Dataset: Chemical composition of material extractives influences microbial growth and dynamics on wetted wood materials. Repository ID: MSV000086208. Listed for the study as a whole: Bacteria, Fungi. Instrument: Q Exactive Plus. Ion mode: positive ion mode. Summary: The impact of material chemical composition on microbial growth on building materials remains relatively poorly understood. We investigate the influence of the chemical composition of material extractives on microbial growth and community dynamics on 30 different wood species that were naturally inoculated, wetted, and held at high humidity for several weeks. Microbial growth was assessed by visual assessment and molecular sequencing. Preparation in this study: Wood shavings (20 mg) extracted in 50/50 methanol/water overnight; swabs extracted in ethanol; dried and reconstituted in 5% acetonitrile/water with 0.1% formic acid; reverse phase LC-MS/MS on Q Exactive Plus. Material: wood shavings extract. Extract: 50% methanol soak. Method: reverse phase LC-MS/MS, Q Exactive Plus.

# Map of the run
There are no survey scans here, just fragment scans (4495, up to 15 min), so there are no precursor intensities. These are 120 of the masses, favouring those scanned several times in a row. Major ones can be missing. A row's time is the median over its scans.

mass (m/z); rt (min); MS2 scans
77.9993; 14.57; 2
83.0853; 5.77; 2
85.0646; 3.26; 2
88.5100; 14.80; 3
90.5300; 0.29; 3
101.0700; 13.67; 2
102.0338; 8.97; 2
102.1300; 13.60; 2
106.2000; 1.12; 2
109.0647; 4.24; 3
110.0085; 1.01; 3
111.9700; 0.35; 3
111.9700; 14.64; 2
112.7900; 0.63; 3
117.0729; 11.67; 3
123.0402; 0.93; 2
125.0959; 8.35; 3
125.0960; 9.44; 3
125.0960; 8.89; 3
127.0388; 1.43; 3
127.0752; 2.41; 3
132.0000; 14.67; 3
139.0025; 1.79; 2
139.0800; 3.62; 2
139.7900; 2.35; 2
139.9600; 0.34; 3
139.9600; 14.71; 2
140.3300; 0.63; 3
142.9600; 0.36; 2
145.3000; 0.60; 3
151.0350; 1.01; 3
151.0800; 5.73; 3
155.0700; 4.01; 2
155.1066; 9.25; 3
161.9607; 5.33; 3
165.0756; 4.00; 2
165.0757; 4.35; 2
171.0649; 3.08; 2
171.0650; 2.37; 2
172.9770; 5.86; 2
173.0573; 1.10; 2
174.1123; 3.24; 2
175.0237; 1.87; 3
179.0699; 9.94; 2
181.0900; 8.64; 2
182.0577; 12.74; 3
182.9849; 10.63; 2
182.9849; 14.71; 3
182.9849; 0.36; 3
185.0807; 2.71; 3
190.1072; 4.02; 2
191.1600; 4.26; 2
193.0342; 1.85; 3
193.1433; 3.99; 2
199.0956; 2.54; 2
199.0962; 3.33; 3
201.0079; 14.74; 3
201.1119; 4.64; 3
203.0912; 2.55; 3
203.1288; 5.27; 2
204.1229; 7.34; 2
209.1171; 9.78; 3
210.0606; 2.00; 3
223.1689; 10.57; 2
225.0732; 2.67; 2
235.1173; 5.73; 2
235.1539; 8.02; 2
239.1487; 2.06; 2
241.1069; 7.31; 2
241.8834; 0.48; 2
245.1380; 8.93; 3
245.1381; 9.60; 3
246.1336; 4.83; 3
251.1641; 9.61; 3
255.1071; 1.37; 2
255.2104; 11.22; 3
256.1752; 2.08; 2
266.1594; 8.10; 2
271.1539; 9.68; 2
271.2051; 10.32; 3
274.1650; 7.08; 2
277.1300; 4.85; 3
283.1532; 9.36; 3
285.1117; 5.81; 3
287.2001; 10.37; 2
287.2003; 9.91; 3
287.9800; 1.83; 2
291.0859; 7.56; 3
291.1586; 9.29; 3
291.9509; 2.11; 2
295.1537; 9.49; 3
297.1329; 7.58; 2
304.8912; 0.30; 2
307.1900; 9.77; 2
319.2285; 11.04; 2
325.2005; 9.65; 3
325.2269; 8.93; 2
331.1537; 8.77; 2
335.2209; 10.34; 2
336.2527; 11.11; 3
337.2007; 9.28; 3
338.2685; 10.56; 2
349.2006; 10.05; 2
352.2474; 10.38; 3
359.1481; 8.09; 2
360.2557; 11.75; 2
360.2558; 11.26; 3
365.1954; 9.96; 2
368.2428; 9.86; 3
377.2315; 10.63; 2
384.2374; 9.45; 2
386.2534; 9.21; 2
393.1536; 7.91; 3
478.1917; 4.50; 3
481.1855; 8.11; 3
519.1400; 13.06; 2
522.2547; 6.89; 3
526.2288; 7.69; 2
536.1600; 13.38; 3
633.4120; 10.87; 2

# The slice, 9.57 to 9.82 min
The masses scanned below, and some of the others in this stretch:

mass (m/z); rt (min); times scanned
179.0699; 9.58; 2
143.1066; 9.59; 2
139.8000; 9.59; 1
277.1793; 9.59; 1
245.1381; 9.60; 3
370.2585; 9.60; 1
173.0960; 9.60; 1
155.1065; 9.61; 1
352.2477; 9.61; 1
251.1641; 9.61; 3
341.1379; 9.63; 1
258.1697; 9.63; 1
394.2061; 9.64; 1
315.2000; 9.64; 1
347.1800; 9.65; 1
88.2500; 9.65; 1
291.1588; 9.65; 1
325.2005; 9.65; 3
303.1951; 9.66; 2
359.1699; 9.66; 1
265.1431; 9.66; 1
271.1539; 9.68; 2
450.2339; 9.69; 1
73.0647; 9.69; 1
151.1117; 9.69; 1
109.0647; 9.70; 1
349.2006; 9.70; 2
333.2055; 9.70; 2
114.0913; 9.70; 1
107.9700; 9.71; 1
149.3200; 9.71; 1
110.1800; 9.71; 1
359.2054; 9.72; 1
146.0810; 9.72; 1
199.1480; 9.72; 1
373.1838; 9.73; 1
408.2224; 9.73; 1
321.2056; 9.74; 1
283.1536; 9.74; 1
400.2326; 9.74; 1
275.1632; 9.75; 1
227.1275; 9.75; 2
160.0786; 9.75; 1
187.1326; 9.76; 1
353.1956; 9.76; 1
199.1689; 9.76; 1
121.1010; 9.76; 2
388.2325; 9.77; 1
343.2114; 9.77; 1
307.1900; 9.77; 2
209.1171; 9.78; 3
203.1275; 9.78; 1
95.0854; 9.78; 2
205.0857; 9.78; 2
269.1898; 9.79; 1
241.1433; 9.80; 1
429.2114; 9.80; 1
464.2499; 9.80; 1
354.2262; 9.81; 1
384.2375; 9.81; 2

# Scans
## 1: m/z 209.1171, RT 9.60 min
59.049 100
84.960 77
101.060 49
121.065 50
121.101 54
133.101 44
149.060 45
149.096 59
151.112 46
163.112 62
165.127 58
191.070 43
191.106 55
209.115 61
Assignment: Neutral losses: H2O to 191.106, CO2 to 165.127, CH2O2 to 163.112, C2H4O2 to 149.096. By mass alone: 163.112 C11H15O+, 151.112 C10H15O+, 149.096 C10H13O+, 133.101 C10H13+, 121.101 C9H13+, 121.065 C8H9O+, 101.060 C5H9O2+, 59.049 C3H7O+.

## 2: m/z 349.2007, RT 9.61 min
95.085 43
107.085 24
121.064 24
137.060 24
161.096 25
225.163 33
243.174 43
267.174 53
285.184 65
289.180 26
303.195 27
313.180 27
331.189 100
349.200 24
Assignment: The ion is C20H29O5+. Estimated probability 1.00.
Peak formulas, by exact mass: 95.085 = C7H11+; 107.085 = C8H11+; 121.064 = C8H9O+; 137.060 = C8H9O2+; 161.096 = C11H13O+ (C9H16O4 lost); 225.163 = C17H21+ (C3H8O5 lost); 243.174 = C17H23O+ (C3H6O4 lost); 267.174 = C19H23O+; 285.184 = C19H25O2+ (CH2O2 + H2O lost); 289.180 = C18H25O3+ (C2H4O2 lost); 303.195 = C19H27O3+ (CH2O2 lost); 313.180 = C20H25O3+ (2 H2O lost); 331.189 = C20H27O4+ (H2O lost); 349.200 = C20H29O5+ precursor

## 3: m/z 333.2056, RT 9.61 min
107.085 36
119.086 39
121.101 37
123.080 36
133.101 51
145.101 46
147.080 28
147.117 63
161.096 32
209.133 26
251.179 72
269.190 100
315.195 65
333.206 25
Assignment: The ion is C20H29O4+. Estimated probability 1.00.
Peak formulas, by exact mass: 107.085 = C8H11+; 119.086 = C9H11+; 121.101 = C9H13+; 123.080 = C8H11O+; 133.101 = C10H13+; 145.101 = C11H13+ (C9H16O4 lost); 147.080 = C10H11O+ (C10H18O3 lost); 147.117 = C11H15+ (C9H14O4 lost); 161.096 = C11H13O+ (C9H16O3 lost); 251.179 = C19H23+; 269.190 = C19H25O+ (CH2O2 + H2O lost); 315.195 = C20H27O3+ (H2O lost); 333.206 = C20H29O4+ precursor

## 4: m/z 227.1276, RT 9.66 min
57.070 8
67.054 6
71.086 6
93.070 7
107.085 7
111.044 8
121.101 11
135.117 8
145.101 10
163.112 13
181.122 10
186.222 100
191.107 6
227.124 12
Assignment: Likely formula C12H18O4 ([M+H]+, ion C12H19O4+). Some main peaks are unassigned, so the spectrum may be mixed.

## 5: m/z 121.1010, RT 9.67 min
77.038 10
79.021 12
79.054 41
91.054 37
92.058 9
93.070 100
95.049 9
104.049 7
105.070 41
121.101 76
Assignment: The ion is C9H13+. Estimated probability 1.00.
Peak formulas, by exact mass: 77.038 = C6H5+ (C3H8 lost); 79.054 = C6H7+ (C3H6 lost); 91.054 = C7H7+ (C2H6 lost); 93.070 = C7H9+ (C2H4 lost); 105.070 = C8H9+ (CH4 lost); 121.101 = C9H13+ precursor

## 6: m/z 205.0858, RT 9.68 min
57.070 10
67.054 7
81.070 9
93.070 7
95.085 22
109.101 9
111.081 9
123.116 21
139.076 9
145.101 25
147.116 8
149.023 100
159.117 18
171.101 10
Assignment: The ion is C12H13O3+. Estimated probability 1.00.
Peak formulas, by exact mass: 57.070 = C4H9+ (C8H4O3 lost); 67.054 = C5H7+ (C7H6O3 lost); 81.070 = C6H9+ (C6H4O3 lost); 93.070 = C7H9+ (C5H4O3 lost); 139.076 = C8H11O2+ (C4H2O lost); 149.023 = C8H5O3+ (C4H8 lost)
Structure candidates for C12H14O4 [M+H-H2O]+, most likely first: Monobutyl phthalate, CCCCOC(=O)c1ccccc1C(=O)O (44%); Diethyl phthalate, CCOC(=O)c1ccccc1C(=O)OCC (4%); not listed (52%)

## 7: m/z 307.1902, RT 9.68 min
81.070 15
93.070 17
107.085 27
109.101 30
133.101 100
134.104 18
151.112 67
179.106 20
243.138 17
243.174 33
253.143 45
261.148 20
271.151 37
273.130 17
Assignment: Likely formula C18H26O4 ([M+H]+, ion C18H27O4+). Estimated probability 0.84.
Peak formulas, by exact mass: 81.070 = C6H9+; 93.070 = C7H9+; 107.085 = C8H11+; 109.101 = C8H13+ (C10H14O4 lost); 133.101 = C10H13+ (C8H14O4 lost); 151.112 = C10H15O+ (C8H12O3 lost); 179.106 = C11H15O2+ (C7H12O2 lost); 243.138 = C16H19O2+; 243.174 = C17H23O+ (CH2O2 + H2O lost); 253.143 = C14H21O4+ (C4H6 lost); 261.148 = C16H21O3+ (C2H6O lost)

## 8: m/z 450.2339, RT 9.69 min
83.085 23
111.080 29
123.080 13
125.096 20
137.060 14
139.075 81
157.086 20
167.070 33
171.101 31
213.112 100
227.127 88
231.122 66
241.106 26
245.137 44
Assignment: Candidate ion formulas, none certain: C20H36NO10+, score 0.57; C21H40NO5S2+, score 0.12. If right, neutral C20H32O10, [M+NH4]+. Assuming C20H36NO10+: fragment formulas: 245.137 C12H21O5+, 241.106 C12H17O5+, 231.122 C11H19O5+, 227.127 C12H19O4+, 213.112 C11H17O4+, 171.101 C9H15O3+, 167.070 C9H11O3+, 157.086 C8H13O3+, 139.075 C8H11O2+, 137.060 C8H9O2+, 125.096 C8H13O+, 123.080 C8H11O+, 111.080 C7H11O+, 83.085 C6H11+.

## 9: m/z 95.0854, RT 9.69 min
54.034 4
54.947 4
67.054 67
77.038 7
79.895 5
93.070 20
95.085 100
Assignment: The ion is C7H11+. Estimated probability 1.00.
Peak formulas, by exact mass: 67.054 = C5H7+ (C2H4 lost); 95.085 = C7H11+ precursor

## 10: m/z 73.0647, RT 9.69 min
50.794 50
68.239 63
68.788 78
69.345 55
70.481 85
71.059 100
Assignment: The ion is C4H9O+. This scan alone may not settle the call.

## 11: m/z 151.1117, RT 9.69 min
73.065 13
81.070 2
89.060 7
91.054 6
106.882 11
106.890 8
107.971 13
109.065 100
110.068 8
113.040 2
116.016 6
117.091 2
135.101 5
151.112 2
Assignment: Best ion formula, uncertain: C10H15O+. The call may need more than this one scan. Estimated probability 0.75.
Peak formulas, by exact mass: 73.065 = C4H9O+ (C6H6 lost); 91.054 = C7H7+ (C3H8O lost); 109.065 = C7H9O+ (C3H6 lost); 151.112 = C10H15O+ precursor
Structure candidates for C10H14O [M+H]+, most likely first: 1s-(-)-Verbenone, CC1=CC(=O)C2CC1C2(C)C (17%); 4-oxatetracyclo[6.3.0.02,5.03,7]undecane, C1CC2C3CC4OC3C4C2C1 (6%); Chrysanthenone, CC1=CCC2C(=O)C1C2(C)C (4%); not listed (73%)

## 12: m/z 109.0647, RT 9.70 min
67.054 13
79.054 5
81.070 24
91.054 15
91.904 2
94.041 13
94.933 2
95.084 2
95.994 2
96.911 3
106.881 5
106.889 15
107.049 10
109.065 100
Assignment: The ion is C7H9O+. Estimated probability 1.00.
Peak formulas, by exact mass: 67.054 = C5H7+ (C2H2O lost); 79.054 = C6H7+ (CH2O lost); 81.070 = C6H9+ (CO lost); 91.054 = C7H7+ (H2O lost); 94.041 = C6H6O+•; 109.065 = C7H9O+ precursor

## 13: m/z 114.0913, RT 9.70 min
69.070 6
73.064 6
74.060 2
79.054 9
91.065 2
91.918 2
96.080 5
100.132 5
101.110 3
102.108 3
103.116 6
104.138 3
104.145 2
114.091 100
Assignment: The ion is C6H12NO+. Estimated probability 1.00.
Peak formulas, by exact mass: 69.070 = C5H9+ (CH3NO lost); 73.064 = C4H9O+ (C2H3N lost); 74.060 = C3H8NO+ (C3H4 lost); 79.054 = C6H7+ (H2O + NH3 lost); 96.080 = C6H10N+ (H2O lost); 114.091 = C6H12NO+ precursor

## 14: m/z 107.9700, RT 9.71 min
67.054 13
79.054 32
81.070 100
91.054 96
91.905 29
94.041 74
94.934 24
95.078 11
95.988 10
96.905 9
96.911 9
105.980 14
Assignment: No confident match or formula.

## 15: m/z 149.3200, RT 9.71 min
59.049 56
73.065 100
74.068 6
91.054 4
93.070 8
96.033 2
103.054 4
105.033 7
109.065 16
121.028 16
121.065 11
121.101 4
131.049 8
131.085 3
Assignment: Unassigned.

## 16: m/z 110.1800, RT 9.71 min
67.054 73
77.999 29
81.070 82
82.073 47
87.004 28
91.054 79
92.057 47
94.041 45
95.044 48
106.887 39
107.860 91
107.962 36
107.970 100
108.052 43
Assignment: No confident match or formula.

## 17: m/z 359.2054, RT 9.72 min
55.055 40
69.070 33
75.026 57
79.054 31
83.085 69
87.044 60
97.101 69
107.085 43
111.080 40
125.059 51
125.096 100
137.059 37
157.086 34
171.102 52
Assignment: Best ion formula, uncertain: C18H31O7+. Estimated probability 0.83.
Peak formulas, by exact mass: 55.055 = C4H7+; 69.070 = C5H9+; 79.054 = C6H7+; 83.085 = C6H11+; 87.044 = C4H7O2+; 97.101 = C7H13+; 107.085 = C8H11+; 111.080 = C7H11O+; 125.059 = C7H9O2+; 125.096 = C8H13O+; 137.059 = C8H9O2+; 157.086 = C8H13O3+; 171.102 = C9H15O3+ (C9H16O4 lost)

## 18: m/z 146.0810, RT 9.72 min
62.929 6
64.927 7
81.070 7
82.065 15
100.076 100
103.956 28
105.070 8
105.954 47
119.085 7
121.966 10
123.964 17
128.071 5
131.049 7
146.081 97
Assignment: Likely formula C6H11NO3 ([M+H]+, ion C6H12NO3+). Estimated probability 0.94. Class: Carboxylic acids and derivatives.
Peak formulas, by exact mass: 82.065 = C5H8N+ (CH2O2 + H2O lost); 100.076 = C5H10NO+ (CH2O2 lost); 128.071 = C6H10NO2+ (H2O lost); 146.081 = C6H12NO3+ precursor
Structure candidates for C6H11NO3 [M+H]+, most likely first: CN1CC(O)CC1C(=O)O (5%); O=C(O)C1CCC(O)CN1 (5%); O=C(O)C1CC(O)CCN1 (3%); not listed (87%)

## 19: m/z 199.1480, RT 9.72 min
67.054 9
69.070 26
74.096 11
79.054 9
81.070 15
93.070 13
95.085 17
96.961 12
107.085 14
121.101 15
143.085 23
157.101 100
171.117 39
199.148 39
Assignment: The ion is C15H19+. Estimated probability 1.00.
Peak formulas, by exact mass: 67.054 = C5H7+ (C10H12 lost); 69.070 = C5H9+ (C10H10 lost); 79.054 = C6H7+ (C9H12 lost); 81.070 = C6H9+ (C9H10 lost); 93.070 = C7H9+ (C8H10 lost); 95.085 = C7H11+ (C8H8 lost); 107.085 = C8H11+ (C7H8 lost); 121.101 = C9H13+ (C6H6 lost); 143.085 = C11H11+ (C4H8 lost); 157.101 = C12H13+ (C3H6 lost); 171.117 = C13H15+ (C2H4 lost); 199.148 = C15H19+ precursor
Structure candidates for C15H18 [M+H]+, most likely first: guaiazulene, Cc1ccc(C(C)C)cc2c(C)ccc1-2 (23%); not listed (77%)

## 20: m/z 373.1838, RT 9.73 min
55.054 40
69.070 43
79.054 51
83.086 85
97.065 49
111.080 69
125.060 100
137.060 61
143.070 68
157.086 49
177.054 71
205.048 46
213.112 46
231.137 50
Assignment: Candidate ion formulas, none certain: C18H29O8+, score 0.12. By mass alone: 157.086 C8H13O3+, 143.070 C7H11O3+, 125.060 C7H9O2+, 111.080 C7H11O+, 97.065 C6H9O+, 83.086 C6H11+, 79.054 C6H7+, 69.070 C5H9+, 55.054 C4H7+.

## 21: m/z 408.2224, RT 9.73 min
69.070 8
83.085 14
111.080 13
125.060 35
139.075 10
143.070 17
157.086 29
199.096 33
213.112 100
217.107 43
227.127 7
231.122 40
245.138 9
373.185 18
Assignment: Best ion formula, uncertain: C18H34NO9+.
Peak formulas, by exact mass: 69.070 = C5H9+; 83.085 = C6H11+; 111.080 = C7H11O+; 125.060 = C7H9O2+; 139.075 = C8H11O2+; 143.070 = C7H11O3+; 157.086 = C8H13O3+; 199.096 = C10H15O4+; 213.112 = C11H17O4+ (C7H17NO5 lost); 217.107 = C10H17O5+ (C8H17NO4 lost); 227.127 = C12H19O4+ (C6H15NO5 lost); 231.122 = C11H19O5+ (C7H15NO4 lost); 245.138 = C12H21O5+ (C6H13NO4 lost); 373.185 = C18H29O8+ (H2O + NH3 lost)

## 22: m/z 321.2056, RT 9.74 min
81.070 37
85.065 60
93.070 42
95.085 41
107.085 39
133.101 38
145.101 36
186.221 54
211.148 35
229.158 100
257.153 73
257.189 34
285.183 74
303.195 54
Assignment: The ion is C19H29O4+. Estimated probability 0.99.
Peak formulas, by exact mass: 81.070 = C6H9+; 85.065 = C5H9O+; 93.070 = C7H9+; 95.085 = C7H11+; 107.085 = C8H11+; 133.101 = C10H13+ (C9H16O4 lost); 145.101 = C11H13+ (C8H16O4 lost); 211.148 = C16H19+; 229.158 = C16H21O+ (C3H8O3 lost); 257.153 = C17H21O2+; 257.189 = C18H25O+ (CH2O2 + H2O lost); 285.183 = C19H25O2+ (2 H2O lost); 303.195 = C19H27O3+ (H2O lost)

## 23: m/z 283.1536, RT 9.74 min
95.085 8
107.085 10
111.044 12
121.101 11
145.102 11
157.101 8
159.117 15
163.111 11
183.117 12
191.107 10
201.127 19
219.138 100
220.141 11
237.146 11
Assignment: Likely formula C15H22O5 ([M+H]+, ion C15H23O5+). Estimated probability 0.92.
Peak formulas, by exact mass: 95.085 = C7H11+ (C8H12O5 lost); 107.085 = C8H11+ (C7H12O5 lost); 111.044 = C6H7O2+ (C9H16O3 lost); 121.101 = C9H13+ (C6H10O5 lost); 145.102 = C11H13+ (C4H10O5 lost); 157.101 = C12H13+; 159.117 = C12H15+ (C3H8O5 lost); 163.111 = C11H15O+ (C4H8O4 lost); 183.117 = C14H15+; 191.107 = C12H15O2+ (C3H8O3 lost); 201.127 = C14H17O+; 219.138 = C14H19O2+ (CH2O2 + H2O lost)

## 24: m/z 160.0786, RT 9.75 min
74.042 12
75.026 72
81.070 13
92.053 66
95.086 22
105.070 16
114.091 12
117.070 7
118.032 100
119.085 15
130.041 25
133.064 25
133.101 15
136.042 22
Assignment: Best ion formula, uncertain: C7H14NOS+. Estimated probability 0.57.
Peak formulas, by exact mass: 75.026 = C3H7S+ (C4H7NO lost); 81.070 = C6H9+ (CH5NOS lost); 92.053 = C3H10NS+ (C4H4O lost); 95.086 = C7H11+ (H3NOS lost); 114.091 = C6H12NO+ (CH2S lost); 118.032 = C4H8NOS+ (C3H6 lost)

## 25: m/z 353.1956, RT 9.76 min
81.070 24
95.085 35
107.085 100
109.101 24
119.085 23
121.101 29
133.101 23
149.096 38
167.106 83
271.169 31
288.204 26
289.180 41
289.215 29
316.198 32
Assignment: Likely formula C19H28O6 ([M+H]+, ion C19H29O6+). Estimated probability 0.83.
Peak formulas, by exact mass: 81.070 = C6H9+; 95.085 = C7H11+; 107.085 = C8H11+; 109.101 = C8H13+; 119.085 = C9H11+; 121.101 = C9H13+; 133.101 = C10H13+; 149.096 = C10H13O+; 167.106 = C10H15O2+ (C9H14O4 lost); 271.169 = C18H23O2+; 289.180 = C18H25O3+ (CH2O2 + H2O lost)

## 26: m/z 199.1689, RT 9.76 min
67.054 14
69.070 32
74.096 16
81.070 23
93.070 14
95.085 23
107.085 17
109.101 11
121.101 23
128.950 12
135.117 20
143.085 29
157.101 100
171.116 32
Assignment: The ion is C12H23O2+. Estimated probability 1.00.
Peak formulas, by exact mass: 67.054 = C5H7+ (C7H16O2 lost); 69.070 = C5H9+ (C7H14O2 lost); 81.070 = C6H9+ (C6H14O2 lost); 93.070 = C7H9+; 95.085 = C7H11+ (C5H12O2 lost); 107.085 = C8H11+; 109.101 = C8H13+ (C4H10O2 lost); 121.101 = C9H13+; 135.117 = C10H15+

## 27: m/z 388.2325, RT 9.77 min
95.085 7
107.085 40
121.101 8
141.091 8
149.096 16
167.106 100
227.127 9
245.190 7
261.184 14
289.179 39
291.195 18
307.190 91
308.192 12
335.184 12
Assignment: Likely formula C19H30O7 ([M+NH4]+, ion C19H34NO7+). Estimated probability 0.74.
Peak formulas, by exact mass: 95.085 = C7H11+; 107.085 = C8H11+; 121.101 = C9H13+; 141.091 = C8H13O2+; 149.096 = C10H13O+; 167.106 = C10H15O2+; 227.127 = C12H19O4+ (C7H15NO3 lost); 245.190 = C17H25O+; 261.184 = C17H25O2+; 289.179 = C18H25O3+; 291.195 = C18H27O3+; 307.190 = C18H27O4+; 335.184 = C19H27O5+ (2 H2O + NH3 lost)

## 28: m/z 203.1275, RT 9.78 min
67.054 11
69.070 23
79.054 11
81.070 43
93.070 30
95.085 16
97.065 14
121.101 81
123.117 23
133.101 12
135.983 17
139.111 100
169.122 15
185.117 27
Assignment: Likely formula C10H18O4 ([M+H]+, ion C10H19O4+). Estimated probability 0.96. Class: Fatty Acyls.
Peak formulas, by exact mass: 67.054 = C5H7+ (C5H12O4 lost); 69.070 = C5H9+ (C5H10O4 lost); 79.054 = C6H7+; 81.070 = C6H9+ (C4H10O4 lost); 93.070 = C7H9+; 95.085 = C7H11+ (C3H8O4 lost); 97.065 = C6H9O+ (C4H10O3 lost); 121.101 = C9H13+; 123.117 = C9H15+ (CH4O4 lost); 139.111 = C9H15O+ (CH2O2 + H2O lost); 185.117 = C10H17O3+ (H2O lost)
Structure candidates for C10H18O4 [M+H]+, most likely first: Sebacic acid, O=C(O)CCCCCCCCC(=O)O (50%); not listed (50%)

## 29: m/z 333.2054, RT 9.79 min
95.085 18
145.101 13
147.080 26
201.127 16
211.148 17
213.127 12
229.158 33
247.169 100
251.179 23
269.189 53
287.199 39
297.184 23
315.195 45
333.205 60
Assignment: The ion is C20H29O4+. Estimated probability 1.00.
Peak formulas, by exact mass: 95.085 = C7H11+; 145.101 = C11H13+ (C9H16O4 lost); 147.080 = C10H11O+ (C10H18O3 lost); 201.127 = C14H17O+ (C6H12O3 lost); 211.148 = C16H19+ (C4H10O4 lost); 213.127 = C15H17O+ (C5H12O3 lost); 229.158 = C16H21O+ (C4H8O3 lost); 247.169 = C16H23O2+ (C4H6O2 lost); 251.179 = C19H23+; 269.189 = C19H25O+ (CH2O2 + H2O lost); 287.199 = C19H27O2+ (CH2O2 lost); 297.184 = C20H25O2+ (2 H2O lost); 315.195 = C20H27O3+ (H2O lost); 333.205 = C20H29O4+ precursor

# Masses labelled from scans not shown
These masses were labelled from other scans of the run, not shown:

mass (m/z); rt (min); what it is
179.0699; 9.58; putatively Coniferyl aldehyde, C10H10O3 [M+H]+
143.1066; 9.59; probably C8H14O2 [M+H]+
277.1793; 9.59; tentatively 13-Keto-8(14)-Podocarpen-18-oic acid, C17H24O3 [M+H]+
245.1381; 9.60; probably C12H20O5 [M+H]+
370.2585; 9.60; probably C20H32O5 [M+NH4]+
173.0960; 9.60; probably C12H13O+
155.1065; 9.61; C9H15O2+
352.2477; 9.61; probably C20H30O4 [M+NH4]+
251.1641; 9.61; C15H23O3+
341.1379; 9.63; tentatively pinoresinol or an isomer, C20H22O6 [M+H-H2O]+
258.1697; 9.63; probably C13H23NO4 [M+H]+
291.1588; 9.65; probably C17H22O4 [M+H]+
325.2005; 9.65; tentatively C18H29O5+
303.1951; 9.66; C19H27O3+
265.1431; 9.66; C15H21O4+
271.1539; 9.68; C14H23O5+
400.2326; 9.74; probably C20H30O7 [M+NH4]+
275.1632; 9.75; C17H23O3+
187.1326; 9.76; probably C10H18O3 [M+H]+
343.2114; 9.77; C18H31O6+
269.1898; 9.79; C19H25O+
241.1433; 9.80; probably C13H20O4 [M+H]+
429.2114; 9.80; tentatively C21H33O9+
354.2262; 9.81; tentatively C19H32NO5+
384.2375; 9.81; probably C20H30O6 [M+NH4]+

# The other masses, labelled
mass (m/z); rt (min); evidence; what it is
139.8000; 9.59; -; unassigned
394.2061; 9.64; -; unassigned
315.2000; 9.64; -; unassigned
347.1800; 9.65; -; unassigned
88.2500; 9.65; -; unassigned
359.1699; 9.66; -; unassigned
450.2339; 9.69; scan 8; unassigned
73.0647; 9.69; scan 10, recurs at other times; probably C4H9O+ (perhaps background, or a peak's tail)
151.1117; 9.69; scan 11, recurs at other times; tentatively C10H15O+ (perhaps background, or a peak's tail)
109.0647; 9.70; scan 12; C7H9O+
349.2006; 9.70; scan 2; C20H29O5+
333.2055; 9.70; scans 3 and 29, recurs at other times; C20H29O4+ (perhaps background, or a peak's tail)
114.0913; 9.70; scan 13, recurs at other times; C6H12NO+ (perhaps background, or a peak's tail)
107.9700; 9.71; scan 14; unassigned
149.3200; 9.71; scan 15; unassigned
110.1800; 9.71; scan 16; unassigned
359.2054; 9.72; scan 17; tentatively C18H31O7+
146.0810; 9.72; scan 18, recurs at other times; probably C6H11NO3 [M+H]+ (perhaps background, or a peak's tail)
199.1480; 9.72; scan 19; C15H19+
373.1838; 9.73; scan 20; unassigned
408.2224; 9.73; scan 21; tentatively C18H34NO9+
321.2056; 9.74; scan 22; C19H29O4+
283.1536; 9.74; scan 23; probably C15H22O5 [M+H]+
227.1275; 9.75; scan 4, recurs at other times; probably C12H18O4 [M+H]+ (the spectrum may be mixed) (perhaps background, or a peak's tail)
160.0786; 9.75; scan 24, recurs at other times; tentatively C7H14NOS+ (perhaps background, or a peak's tail)
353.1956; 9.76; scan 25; probably C19H28O6 [M+H]+
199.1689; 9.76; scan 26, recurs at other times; C12H23O2+ (perhaps background, or a peak's tail)
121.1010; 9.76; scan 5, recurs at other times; C9H13+ (perhaps background, or a peak's tail)
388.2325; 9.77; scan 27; probably C19H30O7 [M+NH4]+
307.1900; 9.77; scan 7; probably C18H26O4 [M+H]+
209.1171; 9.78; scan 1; unassigned
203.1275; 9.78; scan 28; probably C10H18O4 [M+H]+
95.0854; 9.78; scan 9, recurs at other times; C7H11+ (perhaps background, or a peak's tail)
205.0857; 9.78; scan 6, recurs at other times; C12H13O3+ (perhaps background, or a peak's tail)
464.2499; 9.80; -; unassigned